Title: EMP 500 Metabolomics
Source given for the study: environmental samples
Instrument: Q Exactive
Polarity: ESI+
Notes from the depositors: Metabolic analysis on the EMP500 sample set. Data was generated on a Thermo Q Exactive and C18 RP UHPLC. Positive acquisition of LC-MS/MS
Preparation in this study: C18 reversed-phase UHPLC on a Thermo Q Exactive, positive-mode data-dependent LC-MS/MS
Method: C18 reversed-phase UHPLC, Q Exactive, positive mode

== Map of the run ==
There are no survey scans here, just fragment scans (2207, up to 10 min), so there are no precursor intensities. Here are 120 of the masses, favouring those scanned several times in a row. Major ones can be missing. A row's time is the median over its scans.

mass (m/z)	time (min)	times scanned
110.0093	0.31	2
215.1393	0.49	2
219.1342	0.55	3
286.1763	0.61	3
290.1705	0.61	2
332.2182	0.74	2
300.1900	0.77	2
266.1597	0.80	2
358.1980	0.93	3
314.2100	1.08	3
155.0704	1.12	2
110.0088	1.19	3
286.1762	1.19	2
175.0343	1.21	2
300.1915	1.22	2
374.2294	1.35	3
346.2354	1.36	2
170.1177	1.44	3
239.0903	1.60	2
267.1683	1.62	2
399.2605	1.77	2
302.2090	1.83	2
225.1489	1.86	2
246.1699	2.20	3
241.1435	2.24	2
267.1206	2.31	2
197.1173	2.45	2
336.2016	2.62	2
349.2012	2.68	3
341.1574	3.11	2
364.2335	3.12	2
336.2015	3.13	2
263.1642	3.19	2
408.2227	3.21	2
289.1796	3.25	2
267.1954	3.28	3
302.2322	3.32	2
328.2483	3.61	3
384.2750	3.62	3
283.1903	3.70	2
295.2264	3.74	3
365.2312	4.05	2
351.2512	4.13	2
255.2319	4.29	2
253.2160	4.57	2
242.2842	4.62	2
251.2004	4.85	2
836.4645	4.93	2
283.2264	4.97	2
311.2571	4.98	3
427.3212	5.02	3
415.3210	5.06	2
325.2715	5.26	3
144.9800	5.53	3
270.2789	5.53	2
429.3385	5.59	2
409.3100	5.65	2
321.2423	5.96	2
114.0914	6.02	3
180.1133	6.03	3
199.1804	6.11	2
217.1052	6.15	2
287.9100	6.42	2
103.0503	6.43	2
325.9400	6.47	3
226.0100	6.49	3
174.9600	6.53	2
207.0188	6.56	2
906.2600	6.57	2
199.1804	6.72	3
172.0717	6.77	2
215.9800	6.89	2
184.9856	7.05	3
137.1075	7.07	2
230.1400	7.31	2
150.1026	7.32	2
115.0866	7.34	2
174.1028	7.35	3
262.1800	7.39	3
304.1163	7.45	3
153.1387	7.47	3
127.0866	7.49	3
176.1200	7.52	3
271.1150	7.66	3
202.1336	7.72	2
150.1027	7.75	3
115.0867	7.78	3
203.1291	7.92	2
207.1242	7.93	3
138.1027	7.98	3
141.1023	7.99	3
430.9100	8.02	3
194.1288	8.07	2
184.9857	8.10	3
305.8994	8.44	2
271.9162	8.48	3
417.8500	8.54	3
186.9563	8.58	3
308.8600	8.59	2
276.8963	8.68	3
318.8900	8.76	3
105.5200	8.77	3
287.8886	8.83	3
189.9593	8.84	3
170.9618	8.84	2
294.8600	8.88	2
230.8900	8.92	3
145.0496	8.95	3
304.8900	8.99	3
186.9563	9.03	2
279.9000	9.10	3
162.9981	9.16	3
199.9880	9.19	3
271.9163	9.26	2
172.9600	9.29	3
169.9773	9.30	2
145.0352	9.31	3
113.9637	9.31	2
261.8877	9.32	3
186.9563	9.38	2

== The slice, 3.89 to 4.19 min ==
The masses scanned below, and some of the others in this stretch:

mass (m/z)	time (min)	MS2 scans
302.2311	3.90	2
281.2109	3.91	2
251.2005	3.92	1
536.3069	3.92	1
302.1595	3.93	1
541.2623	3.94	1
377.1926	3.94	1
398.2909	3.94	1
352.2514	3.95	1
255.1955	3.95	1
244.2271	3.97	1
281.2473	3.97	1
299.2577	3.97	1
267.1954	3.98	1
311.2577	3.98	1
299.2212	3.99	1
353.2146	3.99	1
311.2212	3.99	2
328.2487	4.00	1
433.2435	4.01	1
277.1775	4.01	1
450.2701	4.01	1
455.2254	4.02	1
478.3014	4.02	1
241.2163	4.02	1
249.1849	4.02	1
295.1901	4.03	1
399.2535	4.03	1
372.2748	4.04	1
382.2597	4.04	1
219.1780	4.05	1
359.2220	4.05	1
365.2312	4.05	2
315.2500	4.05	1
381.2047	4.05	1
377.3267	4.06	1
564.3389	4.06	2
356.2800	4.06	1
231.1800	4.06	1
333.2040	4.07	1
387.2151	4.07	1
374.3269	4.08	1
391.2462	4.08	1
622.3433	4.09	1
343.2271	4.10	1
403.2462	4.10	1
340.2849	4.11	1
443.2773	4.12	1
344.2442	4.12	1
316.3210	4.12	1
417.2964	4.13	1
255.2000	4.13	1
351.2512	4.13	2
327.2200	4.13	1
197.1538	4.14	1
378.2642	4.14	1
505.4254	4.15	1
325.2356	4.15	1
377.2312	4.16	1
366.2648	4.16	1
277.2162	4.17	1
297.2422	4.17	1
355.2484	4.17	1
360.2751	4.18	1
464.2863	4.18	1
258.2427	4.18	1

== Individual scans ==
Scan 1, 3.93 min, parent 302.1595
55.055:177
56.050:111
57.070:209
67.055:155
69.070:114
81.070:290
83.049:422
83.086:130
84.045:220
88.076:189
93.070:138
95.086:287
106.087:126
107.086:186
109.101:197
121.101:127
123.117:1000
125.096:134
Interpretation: Best ion formula, uncertain: C14H24NO6+. Estimated probability 0.76.
Annotated peaks: 125.096 C8H13O+; 123.117 C9H15+; 109.101 C8H13+; 107.086 C8H11+; 95.086 C7H11+; 93.070 C7H9+; 83.086 C6H11+; 83.049 C5H7O+; 81.070 C6H9+; 69.070 C5H9+; 67.055 C5H7+; 57.070 C4H9+; 55.055 C4H7+

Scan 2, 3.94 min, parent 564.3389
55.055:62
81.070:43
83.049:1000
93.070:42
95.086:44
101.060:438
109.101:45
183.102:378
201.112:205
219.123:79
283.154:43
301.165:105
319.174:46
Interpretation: Fragments with one fitting formula: 55.055 C4H7+. Ranked ion formulas (unconfirmed): C27H50NO11+, score 0.32. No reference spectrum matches.

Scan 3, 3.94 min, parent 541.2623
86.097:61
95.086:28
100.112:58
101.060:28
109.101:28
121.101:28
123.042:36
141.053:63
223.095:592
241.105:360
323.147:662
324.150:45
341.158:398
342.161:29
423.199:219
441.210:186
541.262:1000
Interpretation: C25H42NaO11+; most likely C25H42O11 as [M+Na]+. No structure assigned. Estimated probability 0.87.
Annotated peaks: 541.262 C25H42NaO11+ precursor; 323.147 C15H24NaO6+; 241.105 C10H18NaO5+; 223.095 C10H16NaO4+; 141.053 C5H10NaO3+; 123.042 C5H8NaO2+; 109.101 C8H13+; 101.060 C5H9O2+; 95.086 C7H11+

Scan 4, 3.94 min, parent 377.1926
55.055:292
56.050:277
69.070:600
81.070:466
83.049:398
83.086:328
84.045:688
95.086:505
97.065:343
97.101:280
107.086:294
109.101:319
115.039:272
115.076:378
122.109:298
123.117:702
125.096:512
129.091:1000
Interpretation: Best ion formula, uncertain: C19H30NaO6+. A better scan would help confirm this. Estimated probability 0.80.
Annotated peaks: 129.091 C7H13O2+; 125.096 C8H13O+; 123.117 C9H15+; 115.076 C6H11O2+; 115.039 C5H7O3+; 109.101 C8H13+; 107.086 C8H11+; 97.101 C7H13+; 97.065 C6H9O+; 95.086 C7H11+; 83.086 C6H11+; 83.049 C5H7O+; 81.070 C6H9+; 69.070 C5H9+; 55.055 C4H7+

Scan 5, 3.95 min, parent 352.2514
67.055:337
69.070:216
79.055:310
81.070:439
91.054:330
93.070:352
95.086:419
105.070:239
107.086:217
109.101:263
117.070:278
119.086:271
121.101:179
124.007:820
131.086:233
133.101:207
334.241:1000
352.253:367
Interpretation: Neutral losses: H2O to 334.241. Ranked ion formulas (unconfirmed): C17H38NO4S+, score 0.87. The first would be C17H37NO4S as [M+H]+. If C17H38NO4S+: fragments: 334.241 C17H36NO3S+, 133.101 C10H13+, 131.086 C10H11+, 124.007 C2H6NO3S+, 119.086 C9H11+, 117.070 C9H9+, 109.101 C8H13+, 107.086 C8H11+, 105.070 C8H9+, 95.086 C7H11+, 93.070 C7H9+, 91.054 C7H7+, 81.070 C6H9+, 79.055 C6H7+, 69.070 C5H9+, 67.055 C5H7+. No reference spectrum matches.

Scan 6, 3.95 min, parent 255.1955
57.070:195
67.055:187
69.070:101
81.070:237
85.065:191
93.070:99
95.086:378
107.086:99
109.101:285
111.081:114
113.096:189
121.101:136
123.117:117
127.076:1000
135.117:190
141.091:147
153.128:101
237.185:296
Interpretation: Composition C15H27O3+; not identified further. Estimated probability 1.00.
Annotated peaks: 237.185 C15H25O2+ loss of H2O; 153.128 C10H17O+; 141.091 C8H13O2+; 135.117 C10H15+; 127.076 C7H11O2+; 123.117 C9H15+; 113.096 C7H13O+; 111.081 C7H11O+; 109.101 C8H13+; 107.086 C8H11+; 95.086 C7H11+; 93.070 C7H9+; 85.065 C5H9O+; 81.070 C6H9+; 69.070 C5H9+; 67.055 C5H7+; 57.070 C4H9+

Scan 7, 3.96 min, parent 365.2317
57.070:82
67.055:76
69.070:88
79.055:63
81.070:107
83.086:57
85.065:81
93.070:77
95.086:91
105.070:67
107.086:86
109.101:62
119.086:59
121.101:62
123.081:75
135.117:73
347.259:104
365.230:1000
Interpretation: Composition C21H33O5+; not identified further. A better scan would help confirm this. Estimated probability 0.90.
Annotated peaks: 365.230 C21H33O5+ precursor; 135.117 C10H15+; 123.081 C8H11O+; 119.086 C9H11+; 109.101 C8H13+; 107.086 C8H11+; 105.070 C8H9+; 95.086 C7H11+; 93.070 C7H9+; 85.065 C5H9O+; 83.086 C6H11+; 81.070 C6H9+; 79.055 C6H7+; 69.070 C5H9+; 67.055 C5H7+; 57.070 C4H9+

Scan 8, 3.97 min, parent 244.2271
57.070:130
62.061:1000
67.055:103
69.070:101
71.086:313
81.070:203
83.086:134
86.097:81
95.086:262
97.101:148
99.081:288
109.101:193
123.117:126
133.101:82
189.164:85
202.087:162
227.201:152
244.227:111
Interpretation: NAE 12:0, C14H29NO2, [M+H]+; N-acylethanolamine by its class-specific fragments. The spectrum gives chain length, not branching or attachment site.
Annotated peaks: 244.227 C14H30NO2+ precursor; 227.201 C14H27O2+ loss of NH3; 133.101 C10H13+; 123.117 C9H15+; 109.101 C8H13+; 99.081 C6H11O+; 97.101 C7H13+; 95.086 C7H11+; 83.086 C6H11+; 81.070 C6H9+; 71.086 C5H11+; 69.070 C5H9+; 67.055 C5H7+; 62.061 C2H8NO+; 57.070 C4H9+

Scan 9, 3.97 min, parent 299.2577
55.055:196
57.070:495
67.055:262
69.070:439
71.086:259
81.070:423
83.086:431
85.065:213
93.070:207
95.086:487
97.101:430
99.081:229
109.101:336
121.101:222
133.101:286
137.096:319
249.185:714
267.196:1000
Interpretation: C18H35O3+; most likely C18H34O3 as [M+H]+. No structure assigned. Estimated probability 0.76.
Annotated peaks: 137.096 C9H13O+; 133.101 C10H13+; 109.101 C8H13+; 99.081 C6H11O+; 97.101 C7H13+; 95.086 C7H11+; 93.070 C7H9+; 85.065 C5H9O+; 83.086 C6H11+; 81.070 C6H9+; 71.086 C5H11+; 69.070 C5H9+; 67.055 C5H7+; 57.070 C4H9+; 55.055 C4H7+

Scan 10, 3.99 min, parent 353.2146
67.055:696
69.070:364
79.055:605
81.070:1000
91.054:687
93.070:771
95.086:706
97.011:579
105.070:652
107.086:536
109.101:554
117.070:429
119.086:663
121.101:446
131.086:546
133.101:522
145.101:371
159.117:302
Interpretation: Best ion formula, uncertain: C18H34NaO3S+. This ion alone may not settle the call. Estimated probability 0.59.
Annotated peaks: 159.117 C12H15+; 145.101 C11H13+; 133.101 C10H13+; 131.086 C10H11+; 119.086 C9H11+; 117.070 C9H9+; 109.101 C8H13+; 107.086 C8H11+; 105.070 C8H9+; 97.011 C5H5S+; 95.086 C7H11+; 93.070 C7H9+; 91.054 C7H7+; 81.070 C6H9+; 79.055 C6H7+; 69.070 C5H9+; 67.055 C5H7+

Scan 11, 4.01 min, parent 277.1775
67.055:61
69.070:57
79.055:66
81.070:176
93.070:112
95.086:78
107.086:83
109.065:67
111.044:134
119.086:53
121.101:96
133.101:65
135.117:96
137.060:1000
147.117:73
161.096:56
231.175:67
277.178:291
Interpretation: Fragments with one fitting formula: 135.117 C10H15+, 107.086 C8H11+, 95.086 C7H11+, 93.070 C7H9+, 81.070 C6H9+, 79.055 C6H7+, 69.070 C5H9+, 67.055 C5H7+. Ranked ion formulas (unconfirmed): C12H25N2O5+, score 0.08. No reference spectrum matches.

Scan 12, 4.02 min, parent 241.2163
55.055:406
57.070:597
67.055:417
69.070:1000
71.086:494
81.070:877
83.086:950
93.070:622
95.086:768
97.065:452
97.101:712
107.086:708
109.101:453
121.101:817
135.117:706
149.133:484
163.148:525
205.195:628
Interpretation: Level 3: related to the [M+H-H2O]+ ion of 16-hydroxypalmitic acid, O=C(O)CCCCCCCCCCCCCCCO, with -CH2 (-14.0157 Da). 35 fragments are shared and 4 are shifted. Ion formula C15H29O2+.
Annotated peaks: 205.195 C15H25+ loss of 2 H2O; 163.148 C12H19+; 109.101 C8H13+; 107.086 C8H11+; 97.101 C7H13+; 97.065 C6H9O+; 95.086 C7H11+; 93.070 C7H9+; 83.086 C6H11+; 81.070 C6H9+; 71.086 C5H11+; 69.070 C5H9+; 67.055 C5H7+; 57.070 C4H9+; 55.055 C4H7+

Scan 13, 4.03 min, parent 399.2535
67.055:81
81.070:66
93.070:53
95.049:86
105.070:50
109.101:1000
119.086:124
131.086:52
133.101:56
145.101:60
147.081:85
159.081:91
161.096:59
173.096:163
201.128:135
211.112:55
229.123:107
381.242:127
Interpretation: Composition C25H35O4+; not identified further. Estimated probability 0.97.
Annotated peaks: 381.242 C25H33O3+ loss of H2O; 229.123 C15H17O2+; 211.112 C15H15O+; 201.128 C14H17O+; 173.096 C12H13O+; 161.096 C11H13O+; 159.081 C11H11O+; 147.081 C10H11O+; 145.101 C11H13+; 133.101 C10H13+; 131.086 C10H11+; 119.086 C9H11+; 109.101 C8H13+; 105.070 C8H9+; 95.049 C6H7O+; 93.070 C7H9+; 81.070 C6H9+; 67.055 C5H7+

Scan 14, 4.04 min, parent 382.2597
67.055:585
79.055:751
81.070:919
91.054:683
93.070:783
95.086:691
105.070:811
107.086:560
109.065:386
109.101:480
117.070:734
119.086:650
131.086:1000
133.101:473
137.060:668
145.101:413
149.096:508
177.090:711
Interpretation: C21H36NO5+; most likely C21H32O5 as [M+NH4]+. No structure assigned. Estimated probability 0.97.
Annotated peaks: 149.096 C10H13O+; 145.101 C11H13+; 137.060 C8H9O2+; 133.101 C10H13+; 131.086 C10H11+; 119.086 C9H11+; 117.070 C9H9+; 109.101 C8H13+; 109.065 C7H9O+; 107.086 C8H11+; 105.070 C8H9+; 95.086 C7H11+; 93.070 C7H9+; 91.054 C7H7+; 81.070 C6H9+; 79.055 C6H7+; 67.055 C5H7+

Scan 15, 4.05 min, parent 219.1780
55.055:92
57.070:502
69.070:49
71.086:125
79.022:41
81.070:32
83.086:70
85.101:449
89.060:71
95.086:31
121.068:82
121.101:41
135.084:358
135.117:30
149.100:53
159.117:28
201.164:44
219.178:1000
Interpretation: C12H27OS+; most likely C12H26OS as [M+H]+. No structure assigned. Estimated probability 0.84.
Annotated peaks: 219.178 C12H27OS+ precursor; 149.100 C7H17OS+ loss of C5H10; 135.084 C6H15OS+ loss of C6H12; 121.068 C5H13OS+ loss of C7H14; 95.086 C7H11+; 85.101 C6H13+; 83.086 C6H11+; 81.070 C6H9+; 79.022 C2H7OS+; 71.086 C5H11+; 69.070 C5H9+; 57.070 C4H9+; 55.055 C4H7+

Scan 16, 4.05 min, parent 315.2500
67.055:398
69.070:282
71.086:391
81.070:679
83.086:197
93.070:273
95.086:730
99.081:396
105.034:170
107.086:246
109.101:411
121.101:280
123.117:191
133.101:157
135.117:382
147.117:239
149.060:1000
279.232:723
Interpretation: Fragments with one fitting formula: 109.101 C8H13+, 107.086 C8H11+, 95.086 C7H11+, 93.070 C7H9+, 83.086 C6H11+, 81.070 C6H9+, 71.086 C5H11+, 69.070 C5H9+, 67.055 C5H7+. No formula scored well. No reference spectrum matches.

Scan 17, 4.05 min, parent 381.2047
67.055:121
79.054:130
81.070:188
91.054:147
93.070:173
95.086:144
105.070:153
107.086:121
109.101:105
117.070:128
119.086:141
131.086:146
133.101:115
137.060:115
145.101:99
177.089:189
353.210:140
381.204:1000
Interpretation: C22H30NaO4+; most likely C22H30O4 as [M+Na]+. No structure assigned. Estimated probability 0.94.
Annotated peaks: 381.204 C22H30NaO4+ precursor; 353.210 C21H30NaO3+ loss of CO; 177.089 C9H14NaO2+; 145.101 C11H13+; 137.060 C8H9O2+; 133.101 C10H13+; 131.086 C10H11+; 119.086 C9H11+; 117.070 C9H9+; 109.101 C8H13+; 107.086 C8H11+; 105.070 C8H9+; 95.086 C7H11+; 93.070 C7H9+; 91.054 C7H7+; 81.070 C6H9+; 79.054 C6H7+; 67.055 C5H7+

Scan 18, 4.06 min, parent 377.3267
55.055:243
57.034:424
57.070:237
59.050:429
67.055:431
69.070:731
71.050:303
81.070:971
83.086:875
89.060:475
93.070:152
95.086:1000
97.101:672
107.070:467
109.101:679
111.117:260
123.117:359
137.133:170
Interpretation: Best ion formula, uncertain: C21H45O5+. Estimated probability 0.57.
Structure candidates for C21H44O5 [M+H]+, most likely first: henicosane-1,2,3,12,13-pentol, CCCCCCCCC(O)C(O)CCCCCCCCC(O)C(O)CO, p=0.10; henicosane-1,1,19,20,21-pentol, OCC(O)C(O)CCCCCCCCCCCCCCCCCC(O)O, p=0.04; henicosane-1,2,3,5,21-pentol, OCCCCCCCCCCCCCCCCC(O)CC(O)C(O)CO, p=0.04; something else, p=0.82
Annotated peaks: 137.133 C10H17+; 123.117 C9H15+; 111.117 C8H15+; 109.101 C8H13+; 107.070 C4H11O3+; 97.101 C7H13+; 95.086 C7H11+; 93.070 C7H9+; 83.086 C6H11+; 81.070 C6H9+; 71.050 C4H7O+; 69.070 C5H9+; 67.055 C5H7+; 59.050 C3H7O+; 57.070 C4H9+; 57.034 C3H5O+; 55.055 C4H7+

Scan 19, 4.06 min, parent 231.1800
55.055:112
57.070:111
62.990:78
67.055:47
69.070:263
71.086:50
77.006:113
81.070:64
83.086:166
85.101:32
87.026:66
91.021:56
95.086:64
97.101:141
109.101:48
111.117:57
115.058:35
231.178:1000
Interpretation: Fragments with one fitting formula: 111.117 C8H15+, 71.086 C5H11+, 69.070 C5H9+, 57.070 C4H9+, 55.055 C4H7+. Ranked ion formulas (unconfirmed): C10H23N4O2+, score 0.23. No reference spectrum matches.

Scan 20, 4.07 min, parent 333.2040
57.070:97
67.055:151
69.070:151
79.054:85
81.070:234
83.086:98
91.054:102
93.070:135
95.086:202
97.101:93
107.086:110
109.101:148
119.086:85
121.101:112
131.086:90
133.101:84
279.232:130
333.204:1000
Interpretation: Best ion formula, uncertain: C20H29O4+. A better scan would help confirm this. Estimated probability 0.85.
Annotated peaks: 333.204 C20H29O4+ precursor; 133.101 C10H13+; 131.086 C10H11+; 119.086 C9H11+; 109.101 C8H13+; 107.086 C8H11+; 97.101 C7H13+; 95.086 C7H11+; 93.070 C7H9+; 91.054 C7H7+; 83.086 C6H11+; 81.070 C6H9+; 79.054 C6H7+; 69.070 C5H9+; 67.055 C5H7+; 57.070 C4H9+

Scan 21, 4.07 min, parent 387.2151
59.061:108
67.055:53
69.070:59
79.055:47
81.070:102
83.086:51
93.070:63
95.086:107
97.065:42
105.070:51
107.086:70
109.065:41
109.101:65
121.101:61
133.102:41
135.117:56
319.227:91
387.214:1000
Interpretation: Elutes with scan 14, and together they fit one molecule, C21H32O5, as [M+NH4]+ there and [M+Na]+ here. So this ion is probably C21H32NaO5+.
Annotated peaks: 387.214 C21H32NaO5+ precursor; 319.227 C20H31O3+ loss of CHNaO2; 135.117 C10H15+; 133.102 C10H13+; 109.101 C8H13+; 109.065 C7H9O+; 107.086 C8H11+; 105.070 C8H9+; 97.065 C6H9O+; 95.086 C7H11+; 93.070 C7H9+; 83.086 C6H11+; 81.070 C6H9+; 79.055 C6H7+; 69.070 C5H9+; 67.055 C5H7+

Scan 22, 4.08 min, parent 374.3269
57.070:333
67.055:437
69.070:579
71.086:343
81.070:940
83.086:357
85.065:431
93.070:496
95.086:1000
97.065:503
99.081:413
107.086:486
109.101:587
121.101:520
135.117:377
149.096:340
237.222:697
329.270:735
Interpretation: C21H44NO4+; most likely C21H40O4 as [M+NH4]+. No structure assigned. Estimated probability 0.94.
Annotated peaks: 329.270 C19H37O4+ loss of C2H7N; 149.096 C10H13O+; 135.117 C10H15+; 109.101 C8H13+; 107.086 C8H11+; 99.081 C6H11O+; 97.065 C6H9O+; 95.086 C7H11+; 93.070 C7H9+; 85.065 C5H9O+; 83.086 C6H11+; 81.070 C6H9+; 71.086 C5H11+; 69.070 C5H9+; 67.055 C5H7+; 57.070 C4H9+

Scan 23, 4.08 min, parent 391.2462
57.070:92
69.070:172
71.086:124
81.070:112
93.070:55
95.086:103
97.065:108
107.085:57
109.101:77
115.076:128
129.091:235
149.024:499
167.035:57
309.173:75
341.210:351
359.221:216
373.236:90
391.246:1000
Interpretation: C21H36NaO5+; most likely C21H36O5 as [M+Na]+. No structure assigned. A better scan would help confirm this. Estimated probability 0.85.
Annotated peaks: 391.246 C21H36NaO5+ precursor; 373.236 C21H34NaO4+ loss of H2O; 359.221 C20H32NaO4+ loss of CH4O; 167.035 C8H7O4+; 149.024 C8H5O3+; 129.091 C7H13O2+; 115.076 C6H11O2+; 109.101 C8H13+; 107.085 C8H11+; 97.065 C6H9O+; 95.086 C7H11+; 93.070 C7H9+; 81.070 C6H9+; 71.086 C5H11+; 69.070 C5H9+; 57.070 C4H9+

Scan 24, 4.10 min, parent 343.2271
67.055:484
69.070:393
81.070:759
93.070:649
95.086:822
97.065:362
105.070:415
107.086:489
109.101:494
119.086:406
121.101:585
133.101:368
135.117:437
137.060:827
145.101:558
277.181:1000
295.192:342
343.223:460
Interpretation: Fragments with one fitting formula: 145.101 C11H13+, 135.117 C10H15+, 133.101 C10H13+, 119.086 C9H11+, 109.101 C8H13+, 107.086 C8H11+, 105.070 C8H9+, 95.086 C7H11+, 93.070 C7H9+, 81.070 C6H9+, 69.070 C5H9+, 67.055 C5H7+. No formula scored well. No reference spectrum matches.

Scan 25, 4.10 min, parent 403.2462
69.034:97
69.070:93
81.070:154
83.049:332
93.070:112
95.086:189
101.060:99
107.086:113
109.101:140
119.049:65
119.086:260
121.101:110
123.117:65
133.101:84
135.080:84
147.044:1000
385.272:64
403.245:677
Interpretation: Best ion formula, uncertain: C22H36NaO5+. Estimated probability 0.57.
Annotated peaks: 403.245 C22H36NaO5+ precursor; 147.044 C9H7O2+; 135.080 C9H11O+; 133.101 C10H13+; 123.117 C9H15+; 119.086 C9H11+; 119.049 C8H7O+; 109.101 C8H13+; 107.086 C8H11+; 101.060 C5H9O2+; 95.086 C7H11+; 93.070 C7H9+; 83.049 C5H7O+; 81.070 C6H9+; 69.070 C5H9+; 69.034 C4H5O+

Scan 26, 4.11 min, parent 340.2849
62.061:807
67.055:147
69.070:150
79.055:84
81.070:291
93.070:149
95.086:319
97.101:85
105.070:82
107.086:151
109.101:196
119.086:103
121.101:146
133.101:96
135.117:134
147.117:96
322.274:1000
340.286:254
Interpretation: C20H38NO3+; most likely C20H37NO3 as [M+H]+. No structure assigned. Estimated probability 0.89.
Annotated peaks: 340.286 C20H38NO3+ precursor; 322.274 C20H36NO2+ loss of H2O; 147.117 C11H15+; 135.117 C10H15+; 133.101 C10H13+; 119.086 C9H11+; 109.101 C8H13+; 107.086 C8H11+; 105.070 C8H9+; 97.101 C7H13+; 95.086 C7H11+; 93.070 C7H9+; 81.070 C6H9+; 79.055 C6H7+; 69.070 C5H9+; 67.055 C5H7+; 62.061 C2H8NO+

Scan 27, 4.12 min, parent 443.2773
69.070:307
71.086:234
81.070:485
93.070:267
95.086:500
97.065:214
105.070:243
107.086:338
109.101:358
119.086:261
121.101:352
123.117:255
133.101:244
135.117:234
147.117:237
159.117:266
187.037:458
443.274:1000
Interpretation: Fragments with one fitting formula: 159.117 C12H15+, 147.117 C11H15+, 135.117 C10H15+, 133.101 C10H13+, 123.117 C9H15+, 119.086 C9H11+, 109.101 C8H13+, 107.086 C8H11+, 105.070 C8H9+, 95.086 C7H11+, 93.070 C7H9+, 81.070 C6H9+, 71.086 C5H11+, 69.070 C5H9+. No formula scored well. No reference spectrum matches.

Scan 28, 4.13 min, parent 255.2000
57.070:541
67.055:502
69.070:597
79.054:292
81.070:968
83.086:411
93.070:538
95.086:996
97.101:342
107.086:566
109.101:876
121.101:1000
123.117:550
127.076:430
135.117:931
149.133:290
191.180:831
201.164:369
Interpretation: No formula scored well. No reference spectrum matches.

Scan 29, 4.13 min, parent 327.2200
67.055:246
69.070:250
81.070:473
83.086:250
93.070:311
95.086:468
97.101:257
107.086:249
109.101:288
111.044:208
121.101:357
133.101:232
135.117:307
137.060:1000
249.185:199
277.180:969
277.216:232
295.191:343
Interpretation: Fragments with one fitting formula: 135.117 C10H15+, 133.101 C10H13+, 109.101 C8H13+, 107.086 C8H11+, 97.101 C7H13+, 95.086 C7H11+, 93.070 C7H9+, 83.086 C6H11+, 81.070 C6H9+, 69.070 C5H9+, 67.055 C5H7+. No formula scored well. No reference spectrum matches.

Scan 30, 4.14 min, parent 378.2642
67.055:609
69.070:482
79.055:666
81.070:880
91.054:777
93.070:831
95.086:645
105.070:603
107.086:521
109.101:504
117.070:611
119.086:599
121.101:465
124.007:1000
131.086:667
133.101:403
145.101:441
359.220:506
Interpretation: C22H36NO4+; most likely C22H32O4 as [M+NH4]+. No structure assigned. Estimated probability 0.93.
Structure candidates for C22H32O4 [M+NH4]+, most likely first: Iloprost, CC#CCC(C)C(O)C=CC1C(O)CC2CC(=CCCCC(=O)O)CC21, p=0.46; something else, p=0.54
Annotated peaks: 145.101 C11H13+; 133.101 C10H13+; 131.086 C10H11+; 119.086 C9H11+; 117.070 C9H9+; 109.101 C8H13+; 107.086 C8H11+; 105.070 C8H9+; 95.086 C7H11+; 93.070 C7H9+; 91.054 C7H7+; 81.070 C6H9+; 79.055 C6H7+; 69.070 C5H9+; 67.055 C5H7+

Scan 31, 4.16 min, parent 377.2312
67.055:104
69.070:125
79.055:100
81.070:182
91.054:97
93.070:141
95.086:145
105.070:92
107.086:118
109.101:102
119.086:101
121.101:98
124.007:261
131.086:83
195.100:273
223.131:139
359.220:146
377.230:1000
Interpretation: C22H33O5+; most likely C22H32O5 as [M+H]+. No structure assigned. A better scan would help confirm this. Estimated probability 0.74.
Annotated peaks: 377.230 C22H33O5+ precursor; 359.220 C22H31O4+ loss of H2O; 131.086 C10H11+; 119.086 C9H11+; 109.101 C8H13+; 107.086 C8H11+; 105.070 C8H9+; 95.086 C7H11+; 93.070 C7H9+; 91.054 C7H7+; 81.070 C6H9+; 79.055 C6H7+; 69.070 C5H9+; 67.055 C5H7+

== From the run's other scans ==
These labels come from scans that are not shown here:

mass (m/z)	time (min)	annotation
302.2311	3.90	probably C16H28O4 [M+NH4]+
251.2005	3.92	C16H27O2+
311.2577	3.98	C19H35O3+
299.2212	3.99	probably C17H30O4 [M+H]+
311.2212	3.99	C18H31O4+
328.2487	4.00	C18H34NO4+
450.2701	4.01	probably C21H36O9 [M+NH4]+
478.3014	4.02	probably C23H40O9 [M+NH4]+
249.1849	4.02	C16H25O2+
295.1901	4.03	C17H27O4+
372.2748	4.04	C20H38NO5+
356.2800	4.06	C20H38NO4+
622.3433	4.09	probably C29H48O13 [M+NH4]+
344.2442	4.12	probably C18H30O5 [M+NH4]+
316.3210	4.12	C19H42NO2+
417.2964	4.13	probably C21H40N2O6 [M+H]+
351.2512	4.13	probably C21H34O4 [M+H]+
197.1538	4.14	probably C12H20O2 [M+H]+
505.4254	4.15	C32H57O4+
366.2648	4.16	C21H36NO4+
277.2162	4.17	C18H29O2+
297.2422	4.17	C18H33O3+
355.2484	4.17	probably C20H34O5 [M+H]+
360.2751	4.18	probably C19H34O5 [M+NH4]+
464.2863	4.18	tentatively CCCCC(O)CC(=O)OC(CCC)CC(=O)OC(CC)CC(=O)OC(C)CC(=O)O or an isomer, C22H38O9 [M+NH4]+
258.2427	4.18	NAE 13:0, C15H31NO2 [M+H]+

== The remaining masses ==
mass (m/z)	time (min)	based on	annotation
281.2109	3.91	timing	probably [M+H-H2O]+ of the molecule that gives 299.2212 (C17H30O4)
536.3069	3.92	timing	probably [M+NH4]+ of the molecule that gives 541.2623 (C25H42O11)
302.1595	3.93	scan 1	tentatively C14H24NO6+
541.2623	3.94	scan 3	probably C25H42O11 [M+Na]+
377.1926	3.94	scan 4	tentatively C19H30NaO6+
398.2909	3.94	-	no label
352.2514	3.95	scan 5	no label
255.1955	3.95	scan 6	C15H27O3+
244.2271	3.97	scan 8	NAE 12:0, C14H29NO2 [M+H]+
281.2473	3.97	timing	probably [M+H-H2O]+ of the molecule that gives 299.2577 (C18H34O3)
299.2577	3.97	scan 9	probably C18H34O3 [M+H]+
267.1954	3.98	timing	probably [M+H-H2O]+ of the molecule that gives 302.2311 (C16H28O4)
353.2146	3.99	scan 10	tentatively C18H34NaO3S+
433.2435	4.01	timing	probably [M+H]+ of the molecule that gives 450.2701 (C21H36O9)
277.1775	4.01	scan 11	no label
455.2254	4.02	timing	probably [M+Na]+ of the molecule that gives 450.2701 (C21H36O9)
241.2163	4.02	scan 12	C15H29O2+
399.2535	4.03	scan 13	C25H35O4+
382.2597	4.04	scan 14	probably C21H32O5 [M+NH4]+
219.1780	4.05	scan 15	probably C12H26OS [M+H]+
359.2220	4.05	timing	probably [M+H]+ of the molecule that gives 381.2047 (C22H30O4)
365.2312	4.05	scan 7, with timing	probably [M+H]+ of the molecule that gives 382.2597 (C21H32O5)
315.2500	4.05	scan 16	no label
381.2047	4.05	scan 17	probably C22H30O4 [M+Na]+
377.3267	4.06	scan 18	tentatively C21H45O5+
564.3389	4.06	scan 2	no label
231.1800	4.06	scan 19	no label
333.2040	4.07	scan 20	tentatively C20H29O4+
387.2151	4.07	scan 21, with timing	probably [M+Na]+ of the molecule that gives 382.2597 (C21H32O5)
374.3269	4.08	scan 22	probably C21H40O4 [M+NH4]+
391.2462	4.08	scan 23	probably C21H36O5 [M+Na]+
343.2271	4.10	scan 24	no label
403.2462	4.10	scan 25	tentatively C22H36NaO5+
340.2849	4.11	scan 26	probably C20H37NO3 [M+H]+
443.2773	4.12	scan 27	no label
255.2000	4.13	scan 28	no label
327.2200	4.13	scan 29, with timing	probably [M+H]+ of the molecule that gives 344.2442 (C18H30O5)
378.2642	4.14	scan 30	probably C22H32O4 [M+NH4]+
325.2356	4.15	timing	probably [M+H-H2O]+ of the molecule that gives 360.2751 (C19H34O5)
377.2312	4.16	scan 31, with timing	probably C22H32O5 [M+H]+, though it may just be [M+Na]+ of the molecule that gives 355.2484 (C20H34O5)

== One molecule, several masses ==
- At 3.90 min, 2 masses probably come from one molecule, C16H28O4: 302.2311 [M+NH4]+ and 267.1954 [M+H-H2O]+.
- At 3.94 min, 2 masses probably come from one molecule, C25H42O11: 541.2623 [M+Na]+ and 536.3069 [M+NH4]+.
- At 3.97 min, 2 masses probably come from one molecule, C18H34O3: 299.2577 [M+H]+ and 281.2473 [M+H-H2O]+.
- At 3.99 min, 2 masses probably come from one molecule, C17H30O4: 299.2212 [M+H]+ and 281.2109 [M+H-H2O]+.
- At 4.01 min, 3 masses probably come from one molecule, C21H36O9: 450.2701 [M+NH4]+, 433.2435 [M+H]+ and 455.2254 [M+Na]+.
- At 4.04 min, 3 masses probably come from one molecule, C21H32O5: 382.2597 [M+NH4]+, 365.2312 [M+H]+ and 387.2151 [M+Na]+.
- At 4.05 min, 2 masses probably come from one molecule, C22H30O4: 381.2047 [M+Na]+ and 359.2220 [M+H]+.
- At 4.12 min, 2 masses probably come from one molecule, C18H30O5: 344.2442 [M+NH4]+ and 327.2200 [M+H]+.
- At 4.18 min, 2 masses probably come from one molecule, C19H34O5: 360.2751 [M+NH4]+ and 325.2356 [M+H-H2O]+.